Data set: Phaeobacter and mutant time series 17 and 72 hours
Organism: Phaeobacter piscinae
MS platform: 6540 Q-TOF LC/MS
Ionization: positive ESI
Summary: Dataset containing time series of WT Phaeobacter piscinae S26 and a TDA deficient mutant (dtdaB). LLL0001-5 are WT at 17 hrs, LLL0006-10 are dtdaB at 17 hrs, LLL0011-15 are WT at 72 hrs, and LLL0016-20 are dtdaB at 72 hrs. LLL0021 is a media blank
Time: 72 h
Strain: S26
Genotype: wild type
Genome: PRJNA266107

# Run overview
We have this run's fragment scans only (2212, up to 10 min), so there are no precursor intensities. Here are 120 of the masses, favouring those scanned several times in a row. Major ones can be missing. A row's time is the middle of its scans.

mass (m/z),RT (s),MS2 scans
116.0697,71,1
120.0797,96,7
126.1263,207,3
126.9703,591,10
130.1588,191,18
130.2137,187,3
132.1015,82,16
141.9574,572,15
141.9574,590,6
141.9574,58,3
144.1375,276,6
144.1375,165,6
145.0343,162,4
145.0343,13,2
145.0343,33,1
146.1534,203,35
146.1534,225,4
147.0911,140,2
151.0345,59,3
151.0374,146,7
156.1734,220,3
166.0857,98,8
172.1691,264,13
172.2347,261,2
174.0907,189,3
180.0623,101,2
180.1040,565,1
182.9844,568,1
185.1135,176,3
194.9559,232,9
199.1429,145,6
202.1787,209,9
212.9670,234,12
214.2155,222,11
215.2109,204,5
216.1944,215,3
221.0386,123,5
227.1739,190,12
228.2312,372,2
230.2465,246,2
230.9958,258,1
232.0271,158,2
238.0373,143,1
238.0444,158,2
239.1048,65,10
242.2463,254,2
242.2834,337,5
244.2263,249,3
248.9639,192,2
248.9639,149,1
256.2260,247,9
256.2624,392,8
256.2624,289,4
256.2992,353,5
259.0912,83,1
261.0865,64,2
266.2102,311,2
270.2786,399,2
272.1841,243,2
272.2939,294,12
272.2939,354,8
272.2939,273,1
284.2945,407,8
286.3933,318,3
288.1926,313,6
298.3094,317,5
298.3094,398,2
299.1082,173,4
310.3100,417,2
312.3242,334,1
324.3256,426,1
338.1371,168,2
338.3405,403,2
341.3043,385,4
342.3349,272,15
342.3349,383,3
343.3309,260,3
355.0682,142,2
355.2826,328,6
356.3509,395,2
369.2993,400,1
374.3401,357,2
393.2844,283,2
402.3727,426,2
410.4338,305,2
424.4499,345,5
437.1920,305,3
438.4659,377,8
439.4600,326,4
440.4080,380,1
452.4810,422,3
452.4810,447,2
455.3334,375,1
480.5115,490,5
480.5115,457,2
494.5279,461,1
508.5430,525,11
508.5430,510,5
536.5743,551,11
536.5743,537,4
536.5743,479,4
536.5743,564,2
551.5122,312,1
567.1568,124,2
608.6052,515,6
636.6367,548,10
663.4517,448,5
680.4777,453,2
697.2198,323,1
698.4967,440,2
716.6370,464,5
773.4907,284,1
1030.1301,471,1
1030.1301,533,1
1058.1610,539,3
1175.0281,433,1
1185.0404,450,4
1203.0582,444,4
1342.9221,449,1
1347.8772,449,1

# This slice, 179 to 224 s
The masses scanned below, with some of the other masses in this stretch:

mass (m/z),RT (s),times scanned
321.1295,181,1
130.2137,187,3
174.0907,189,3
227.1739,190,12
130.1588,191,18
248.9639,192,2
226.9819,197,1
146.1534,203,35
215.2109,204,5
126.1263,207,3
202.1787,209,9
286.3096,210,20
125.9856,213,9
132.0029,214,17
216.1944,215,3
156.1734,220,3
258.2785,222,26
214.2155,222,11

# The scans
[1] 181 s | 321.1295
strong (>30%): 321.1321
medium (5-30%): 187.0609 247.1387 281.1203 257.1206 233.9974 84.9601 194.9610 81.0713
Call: Tentative composition C15H22NaO6+. A better scan would help confirm this.

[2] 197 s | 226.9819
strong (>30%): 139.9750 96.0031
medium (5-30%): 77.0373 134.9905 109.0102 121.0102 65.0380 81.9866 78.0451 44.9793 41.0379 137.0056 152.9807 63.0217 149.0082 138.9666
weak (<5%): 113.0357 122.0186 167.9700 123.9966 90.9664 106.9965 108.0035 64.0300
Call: Likely formula C9H6O3S2 ([M+H]+, ion C9H7O3S2+). Estimated probability 0.86.
Candidates for C9H6O3S2 [M+H]+, with the chance of each:
Methyl troposulfenin, CSc1cccc(=O)c2c(=O)osc12 17%
other 83%
Annotated peaks:
139.9750: C6H4S2+•
137.0056: C7H5OS+ loss of C2H2O2S
121.0102: C7H5S+
109.0102: C6H5S+
96.0031: C5H4S+•
90.9664: C2H3S2+
65.0380: C5H5+
63.0217: C5H3+
44.9793: CHS+

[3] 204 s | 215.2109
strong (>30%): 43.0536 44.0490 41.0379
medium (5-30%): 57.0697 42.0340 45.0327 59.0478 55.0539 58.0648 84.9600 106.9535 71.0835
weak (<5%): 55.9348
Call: Likely formula C12H26N2O ([M+H]+, ion C12H27N2O+). Estimated probability 0.89.
Annotated peaks:
58.0648: C3H8N+
57.0697: C4H9+
55.0539: C4H7+
45.0327: C2H5O+
44.0490: C2H6N+
43.0536: C3H7+
42.0340: C2H4N+
41.0379: C3H5+

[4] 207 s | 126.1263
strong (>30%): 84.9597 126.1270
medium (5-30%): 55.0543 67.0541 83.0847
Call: Tentative composition C8H16N+. Some main peaks are unassigned, so the spectrum may be mixed.

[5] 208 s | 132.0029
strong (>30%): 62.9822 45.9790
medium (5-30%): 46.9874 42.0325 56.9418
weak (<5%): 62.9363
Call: Reads as inorganic or metal-containing ion. Estimated probability 0.80.

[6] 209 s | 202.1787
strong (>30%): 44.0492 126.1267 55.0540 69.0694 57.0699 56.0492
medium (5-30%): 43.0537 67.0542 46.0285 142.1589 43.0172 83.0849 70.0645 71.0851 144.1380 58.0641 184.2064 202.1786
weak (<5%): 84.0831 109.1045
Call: Likely formula C11H23NO2 ([M+H]+, ion C11H24NO2+). Estimated probability 0.83.
Annotated peaks:
202.1786: C11H24NO2+ (precursor)
144.1380: C8H18NO+ loss of C3H6O
142.1589: C9H20N+ loss of C2H4O2
126.1267: C8H16N+ loss of C3H8O2
83.0849: C6H11+
71.0851: C5H11+
70.0645: C4H8N+
69.0694: C5H9+
67.0542: C5H7+
58.0641: C3H8N+
57.0699: C4H9+
56.0492: C3H6N+
55.0540: C4H7+
46.0285: CH4NO+
44.0492: C2H6N+
43.0537: C3H7+
43.0172: C2H3O+

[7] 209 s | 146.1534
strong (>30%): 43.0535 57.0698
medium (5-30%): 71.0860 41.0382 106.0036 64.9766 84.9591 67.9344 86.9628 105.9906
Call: Composition C8H20NO+; not identified further. A better scan would help confirm this. Estimated probability 0.98.
Annotated peaks:
71.0860: C5H11+ loss of C3H9NO
57.0698: C4H9+ loss of C4H11NO
43.0535: C3H7+
41.0382: C3H5+

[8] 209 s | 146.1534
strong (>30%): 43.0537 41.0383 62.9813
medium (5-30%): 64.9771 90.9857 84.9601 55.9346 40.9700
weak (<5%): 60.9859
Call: Composition C8H20NO+; not identified further. A better scan would help confirm this. Estimated probability 0.98.
Annotated peaks:
43.0537: C3H7+
41.0383: C3H5+

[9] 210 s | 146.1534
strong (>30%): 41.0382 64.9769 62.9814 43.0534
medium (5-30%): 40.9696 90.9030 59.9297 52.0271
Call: Composition C8H20NO+; not identified further. A better scan would help confirm this. Estimated probability 0.93.
Annotated peaks:
43.0534: C3H7+
41.0382: C3H5+

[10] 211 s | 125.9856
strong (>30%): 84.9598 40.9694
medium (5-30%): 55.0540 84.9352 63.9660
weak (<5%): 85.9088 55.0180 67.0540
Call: Reads as inorganic or metal-containing ion. Estimated probability 0.80.

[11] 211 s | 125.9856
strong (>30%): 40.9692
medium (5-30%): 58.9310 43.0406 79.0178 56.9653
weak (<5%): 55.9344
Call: Reads as inorganic or metal-containing ion. A better scan would help confirm this. Estimated probability 0.71.

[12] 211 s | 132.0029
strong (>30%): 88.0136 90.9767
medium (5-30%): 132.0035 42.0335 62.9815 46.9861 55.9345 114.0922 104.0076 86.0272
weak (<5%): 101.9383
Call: Reads as inorganic or metal-containing ion. A better scan would help confirm this. Estimated probability 0.78.

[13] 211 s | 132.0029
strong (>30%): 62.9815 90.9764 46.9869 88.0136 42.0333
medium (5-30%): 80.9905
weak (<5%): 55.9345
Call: Reads as inorganic or metal-containing ion. Estimated probability 0.80.

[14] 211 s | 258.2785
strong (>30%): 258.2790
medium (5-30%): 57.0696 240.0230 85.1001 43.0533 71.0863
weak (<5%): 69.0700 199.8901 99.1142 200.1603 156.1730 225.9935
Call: Tentative composition C16H36NO+. Estimated probability 0.83.
Annotated peaks:
258.2790: C16H36NO+ (precursor)
85.1001: C6H13+
71.0863: C5H11+
69.0700: C5H9+
57.0696: C4H9+
43.0533: C3H7+

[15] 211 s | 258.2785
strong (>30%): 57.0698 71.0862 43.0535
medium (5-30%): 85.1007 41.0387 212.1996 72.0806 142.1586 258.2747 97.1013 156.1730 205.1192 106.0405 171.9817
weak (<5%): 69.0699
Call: Likely formula C16H35NO ([M+H]+, ion C16H36NO+). Estimated probability 0.81.
Candidates for C16H35NO [M+H]+, with the chance of each:
N-hexadecylhydroxylamine, CCCCCCCCCCCCCCCCNO 11%
O-hexadecylhydroxylamine, CCCCCCCCCCCCCCCCON 5%
other 84%
Annotated peaks:
142.1586: C9H20N+
97.1013: C7H13+
85.1007: C6H13+
72.0806: C4H10N+
71.0862: C5H11+
69.0699: C5H9+
57.0698: C4H9+
43.0535: C3H7+
41.0387: C3H5+

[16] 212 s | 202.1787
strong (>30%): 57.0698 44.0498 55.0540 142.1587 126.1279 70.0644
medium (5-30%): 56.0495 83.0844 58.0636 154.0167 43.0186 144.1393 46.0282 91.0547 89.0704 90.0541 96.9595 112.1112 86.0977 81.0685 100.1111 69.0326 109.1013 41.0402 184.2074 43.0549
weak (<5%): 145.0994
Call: Likely formula C11H23NO2 ([M+H]+, ion C11H24NO2+). Estimated probability 0.80.
Annotated peaks:
142.1587: C9H20N+ loss of C2H4O2
126.1279: C8H16N+ loss of C3H8O2
112.1112: C7H14N+ loss of C4H10O2
109.1013: C8H13+
100.1111: C6H14N+
91.0547: C7H7+
90.0541: C3H8NO2+
83.0844: C6H11+
70.0644: C4H8N+
69.0326: C4H5O+
57.0698: C4H9+
56.0495: C3H6N+
55.0540: C4H7+
46.0282: CH4NO+
44.0498: C2H6N+
43.0549: C3H7+
43.0186: C2H3O+

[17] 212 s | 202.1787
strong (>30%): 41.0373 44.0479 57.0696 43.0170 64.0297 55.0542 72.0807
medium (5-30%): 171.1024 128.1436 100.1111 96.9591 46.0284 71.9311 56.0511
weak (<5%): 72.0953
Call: Tentative composition C11H24NO2+. Estimated probability 0.87.
Annotated peaks:
128.1436: C8H18N+ loss of C3H6O2
100.1111: C6H14N+
72.0807: C4H10N+
64.0297: C5H4+•
57.0696: C4H9+
55.0542: C4H7+
46.0284: CH4NO+
43.0170: C2H3O+

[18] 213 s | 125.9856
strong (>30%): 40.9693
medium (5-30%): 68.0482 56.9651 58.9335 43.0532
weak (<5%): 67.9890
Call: Reads as inorganic or metal-containing ion. Estimated probability 0.80.

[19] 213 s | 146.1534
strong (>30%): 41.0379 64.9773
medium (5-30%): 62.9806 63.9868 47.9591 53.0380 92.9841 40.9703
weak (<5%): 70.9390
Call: Composition C8H20NO+; not identified further. Some main peaks are unassigned, so the spectrum may be mixed.

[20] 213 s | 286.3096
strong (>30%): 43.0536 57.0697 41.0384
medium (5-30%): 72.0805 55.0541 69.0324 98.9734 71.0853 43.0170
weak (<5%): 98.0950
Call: Likely formula C18H39NO ([M+H]+, ion C18H40NO+). Estimated probability 0.89.
Annotated peaks:
72.0805: C4H10N+
71.0853: C5H11+
57.0697: C4H9+
55.0541: C4H7+
43.0536: C3H7+
43.0170: C2H3O+
41.0384: C3H5+

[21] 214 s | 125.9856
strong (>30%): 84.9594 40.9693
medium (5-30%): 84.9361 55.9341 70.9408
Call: Reads as inorganic or metal-containing ion. Estimated probability 0.80.

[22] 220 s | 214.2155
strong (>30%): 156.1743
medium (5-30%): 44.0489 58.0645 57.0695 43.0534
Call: Likely 4-(octylamino)pentan-2-one, CCCCCCCCNC(C)CC(C)=O (C13H27NO, [M+H]+). Estimated probability 0.77. Likely class: Organooxygen compounds.
Candidates for C13H27NO [M+H]+, with the chance of each:
4-(octylamino)pentan-2-one, CCCCCCCCNC(C)CC(C)=O 77%
other 23%
Annotated peaks:
156.1743: C10H22N+ (*C(C)NCCCCCCCC)
58.0645: C3H8N+
57.0695: C4H9+ (*CCCC)
44.0489: C2H6N+
43.0534: C3H7+

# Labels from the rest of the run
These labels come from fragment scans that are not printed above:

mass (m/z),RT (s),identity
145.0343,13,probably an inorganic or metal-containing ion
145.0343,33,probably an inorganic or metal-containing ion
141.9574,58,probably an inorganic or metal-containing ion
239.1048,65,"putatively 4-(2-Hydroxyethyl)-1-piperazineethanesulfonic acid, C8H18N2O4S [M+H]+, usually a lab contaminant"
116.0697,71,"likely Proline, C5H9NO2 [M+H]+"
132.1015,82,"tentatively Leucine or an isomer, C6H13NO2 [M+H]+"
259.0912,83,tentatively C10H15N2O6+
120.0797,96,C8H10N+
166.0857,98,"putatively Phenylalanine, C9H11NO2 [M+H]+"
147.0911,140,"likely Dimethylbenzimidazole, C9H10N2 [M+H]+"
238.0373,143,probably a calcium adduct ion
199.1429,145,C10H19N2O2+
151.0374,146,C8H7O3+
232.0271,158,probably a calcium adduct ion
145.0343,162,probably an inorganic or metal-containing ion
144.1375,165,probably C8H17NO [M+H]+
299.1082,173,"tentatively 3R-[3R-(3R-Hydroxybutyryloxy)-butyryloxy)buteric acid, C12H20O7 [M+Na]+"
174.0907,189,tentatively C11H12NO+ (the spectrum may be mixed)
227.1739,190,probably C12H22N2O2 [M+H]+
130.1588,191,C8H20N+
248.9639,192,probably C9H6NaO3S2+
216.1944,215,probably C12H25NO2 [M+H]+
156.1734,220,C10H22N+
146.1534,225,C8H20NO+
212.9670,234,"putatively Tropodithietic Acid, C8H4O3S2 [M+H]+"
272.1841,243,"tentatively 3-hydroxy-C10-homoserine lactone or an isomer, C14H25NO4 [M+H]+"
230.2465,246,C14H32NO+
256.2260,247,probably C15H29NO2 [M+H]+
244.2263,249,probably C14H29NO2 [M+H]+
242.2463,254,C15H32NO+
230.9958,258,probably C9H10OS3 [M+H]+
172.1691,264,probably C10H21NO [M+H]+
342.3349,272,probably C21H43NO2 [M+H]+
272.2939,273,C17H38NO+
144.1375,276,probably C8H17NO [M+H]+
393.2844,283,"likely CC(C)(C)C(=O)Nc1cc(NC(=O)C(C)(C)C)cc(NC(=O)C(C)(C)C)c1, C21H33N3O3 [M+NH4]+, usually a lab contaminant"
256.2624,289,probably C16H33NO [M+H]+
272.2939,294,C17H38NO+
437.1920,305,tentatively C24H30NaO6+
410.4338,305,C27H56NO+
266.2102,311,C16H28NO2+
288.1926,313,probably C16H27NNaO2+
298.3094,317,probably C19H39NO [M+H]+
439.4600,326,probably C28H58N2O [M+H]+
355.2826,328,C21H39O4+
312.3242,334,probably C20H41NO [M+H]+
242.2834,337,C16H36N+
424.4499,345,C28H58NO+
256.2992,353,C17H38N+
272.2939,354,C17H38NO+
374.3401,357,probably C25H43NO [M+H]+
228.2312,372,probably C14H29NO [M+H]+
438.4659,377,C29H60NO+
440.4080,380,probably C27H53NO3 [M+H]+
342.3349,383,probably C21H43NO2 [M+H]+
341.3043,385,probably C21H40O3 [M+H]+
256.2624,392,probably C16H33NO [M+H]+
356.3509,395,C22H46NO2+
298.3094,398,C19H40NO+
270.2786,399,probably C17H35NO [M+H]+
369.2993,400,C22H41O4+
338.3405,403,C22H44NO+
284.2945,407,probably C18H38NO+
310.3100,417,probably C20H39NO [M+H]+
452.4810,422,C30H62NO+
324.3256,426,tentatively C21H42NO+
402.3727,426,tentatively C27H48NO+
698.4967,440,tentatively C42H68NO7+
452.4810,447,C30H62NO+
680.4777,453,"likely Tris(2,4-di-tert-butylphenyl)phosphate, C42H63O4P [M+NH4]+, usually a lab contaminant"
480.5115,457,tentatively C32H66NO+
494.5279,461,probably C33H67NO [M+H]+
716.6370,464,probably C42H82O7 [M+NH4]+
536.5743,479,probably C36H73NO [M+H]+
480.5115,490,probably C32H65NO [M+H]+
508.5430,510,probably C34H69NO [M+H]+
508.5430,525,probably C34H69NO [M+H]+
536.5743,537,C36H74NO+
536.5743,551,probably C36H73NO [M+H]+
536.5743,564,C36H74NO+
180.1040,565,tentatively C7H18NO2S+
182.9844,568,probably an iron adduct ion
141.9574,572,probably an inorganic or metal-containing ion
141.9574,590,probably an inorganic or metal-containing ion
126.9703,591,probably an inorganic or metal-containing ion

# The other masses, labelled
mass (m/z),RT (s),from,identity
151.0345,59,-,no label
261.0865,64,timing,"probably [M+Na]+ of the molecule that gives 239.1048 (C8H18N2O4S), usually a lab contaminant"
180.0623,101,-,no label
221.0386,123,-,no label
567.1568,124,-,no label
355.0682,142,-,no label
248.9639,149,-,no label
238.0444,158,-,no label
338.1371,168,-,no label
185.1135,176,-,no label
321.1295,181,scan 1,tentatively C15H22NaO6+
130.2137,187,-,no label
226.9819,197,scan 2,probably C9H6O3S2 [M+H]+
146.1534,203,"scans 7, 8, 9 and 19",probably C8H20NO+
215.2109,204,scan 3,probably C12H26N2O [M+H]+
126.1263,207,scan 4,tentatively C8H16N+ (the spectrum may be mixed)
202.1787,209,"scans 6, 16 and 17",probably C11H23NO2 [M+H]+
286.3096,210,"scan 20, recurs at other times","probably C18H39NO [M+H]+ (perhaps background, or a peak's tail)"
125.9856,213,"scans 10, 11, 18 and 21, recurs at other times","probably an inorganic or metal-containing ion (perhaps background, or a peak's tail)"
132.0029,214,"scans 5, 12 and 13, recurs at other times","probably an inorganic or metal-containing ion (perhaps background, or a peak's tail)"
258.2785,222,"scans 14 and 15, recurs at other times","probably C16H35NO [M+H]+ (perhaps background, or a peak's tail)"
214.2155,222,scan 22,"likely 4-(octylamino)pentan-2-one, C13H27NO [M+H]+"
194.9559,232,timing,probably [M+H-H2O]+ of the molecule that gives 212.9670 (putatively Tropodithietic Acid)
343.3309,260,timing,probably [2M+H]+ of the molecule that gives 172.1691 (C10H21NO)
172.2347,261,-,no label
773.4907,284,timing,"probably [2M+Na]+ of the molecule that gives 393.2844 (C21H33N3O3), usually a lab contaminant"
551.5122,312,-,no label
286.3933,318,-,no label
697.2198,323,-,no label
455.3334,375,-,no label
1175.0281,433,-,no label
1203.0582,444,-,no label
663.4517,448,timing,"probably [M+H]+ of the molecule that gives 680.4777 (likely Tris(2,4-di-tert-butylphenyl)phosphate), usually a lab contaminant"
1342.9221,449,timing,"probably [2M+NH4]+ of the molecule that gives 680.4777 (likely Tris(2,4-di-tert-butylphenyl)phosphate), usually a lab contaminant"
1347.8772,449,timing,"probably [2M+Na]+ of the molecule that gives 680.4777 (likely Tris(2,4-di-tert-butylphenyl)phosphate), usually a lab contaminant"
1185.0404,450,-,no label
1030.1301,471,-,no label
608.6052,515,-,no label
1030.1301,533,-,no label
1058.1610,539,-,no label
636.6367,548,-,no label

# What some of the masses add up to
- At 65 s, 2 masses probably come from one molecule, putatively 4-(2-Hydroxyethyl)-1-piperazineethanesulfonic acid (C8H18N2O4S), usually a lab contaminant: 239.1048 [M+H]+ and 261.0865 [M+Na]+.
- At 234 s, 2 masses probably come from one molecule, putatively Tropodithietic Acid (C8H4O3S2): 212.9670 [M+H]+ and 194.9559 [M+H-H2O]+.
- At 264 s, 2 masses probably come from one molecule, C10H21NO: 172.1691 [M+H]+ and 343.3309 [2M+H]+.
- At 283 s, 2 masses probably come from one molecule, likely CC(C)(C)C(=O)Nc1cc(NC(=O)C(C)(C)C)cc(NC(=O)C(C)(C)C)c1 (C21H33N3O3), usually a lab contaminant: 393.2844 [M+NH4]+ and 773.4907 [2M+Na]+.
- At 453 s, 4 masses probably come from one molecule, likely Tris(2,4-di-tert-butylphenyl)phosphate (C42H63O4P), usually a lab contaminant: 680.4777 [M+NH4]+, 663.4517 [M+H]+, 1347.8772 [2M+Na]+ and 1342.9221 [2M+NH4]+.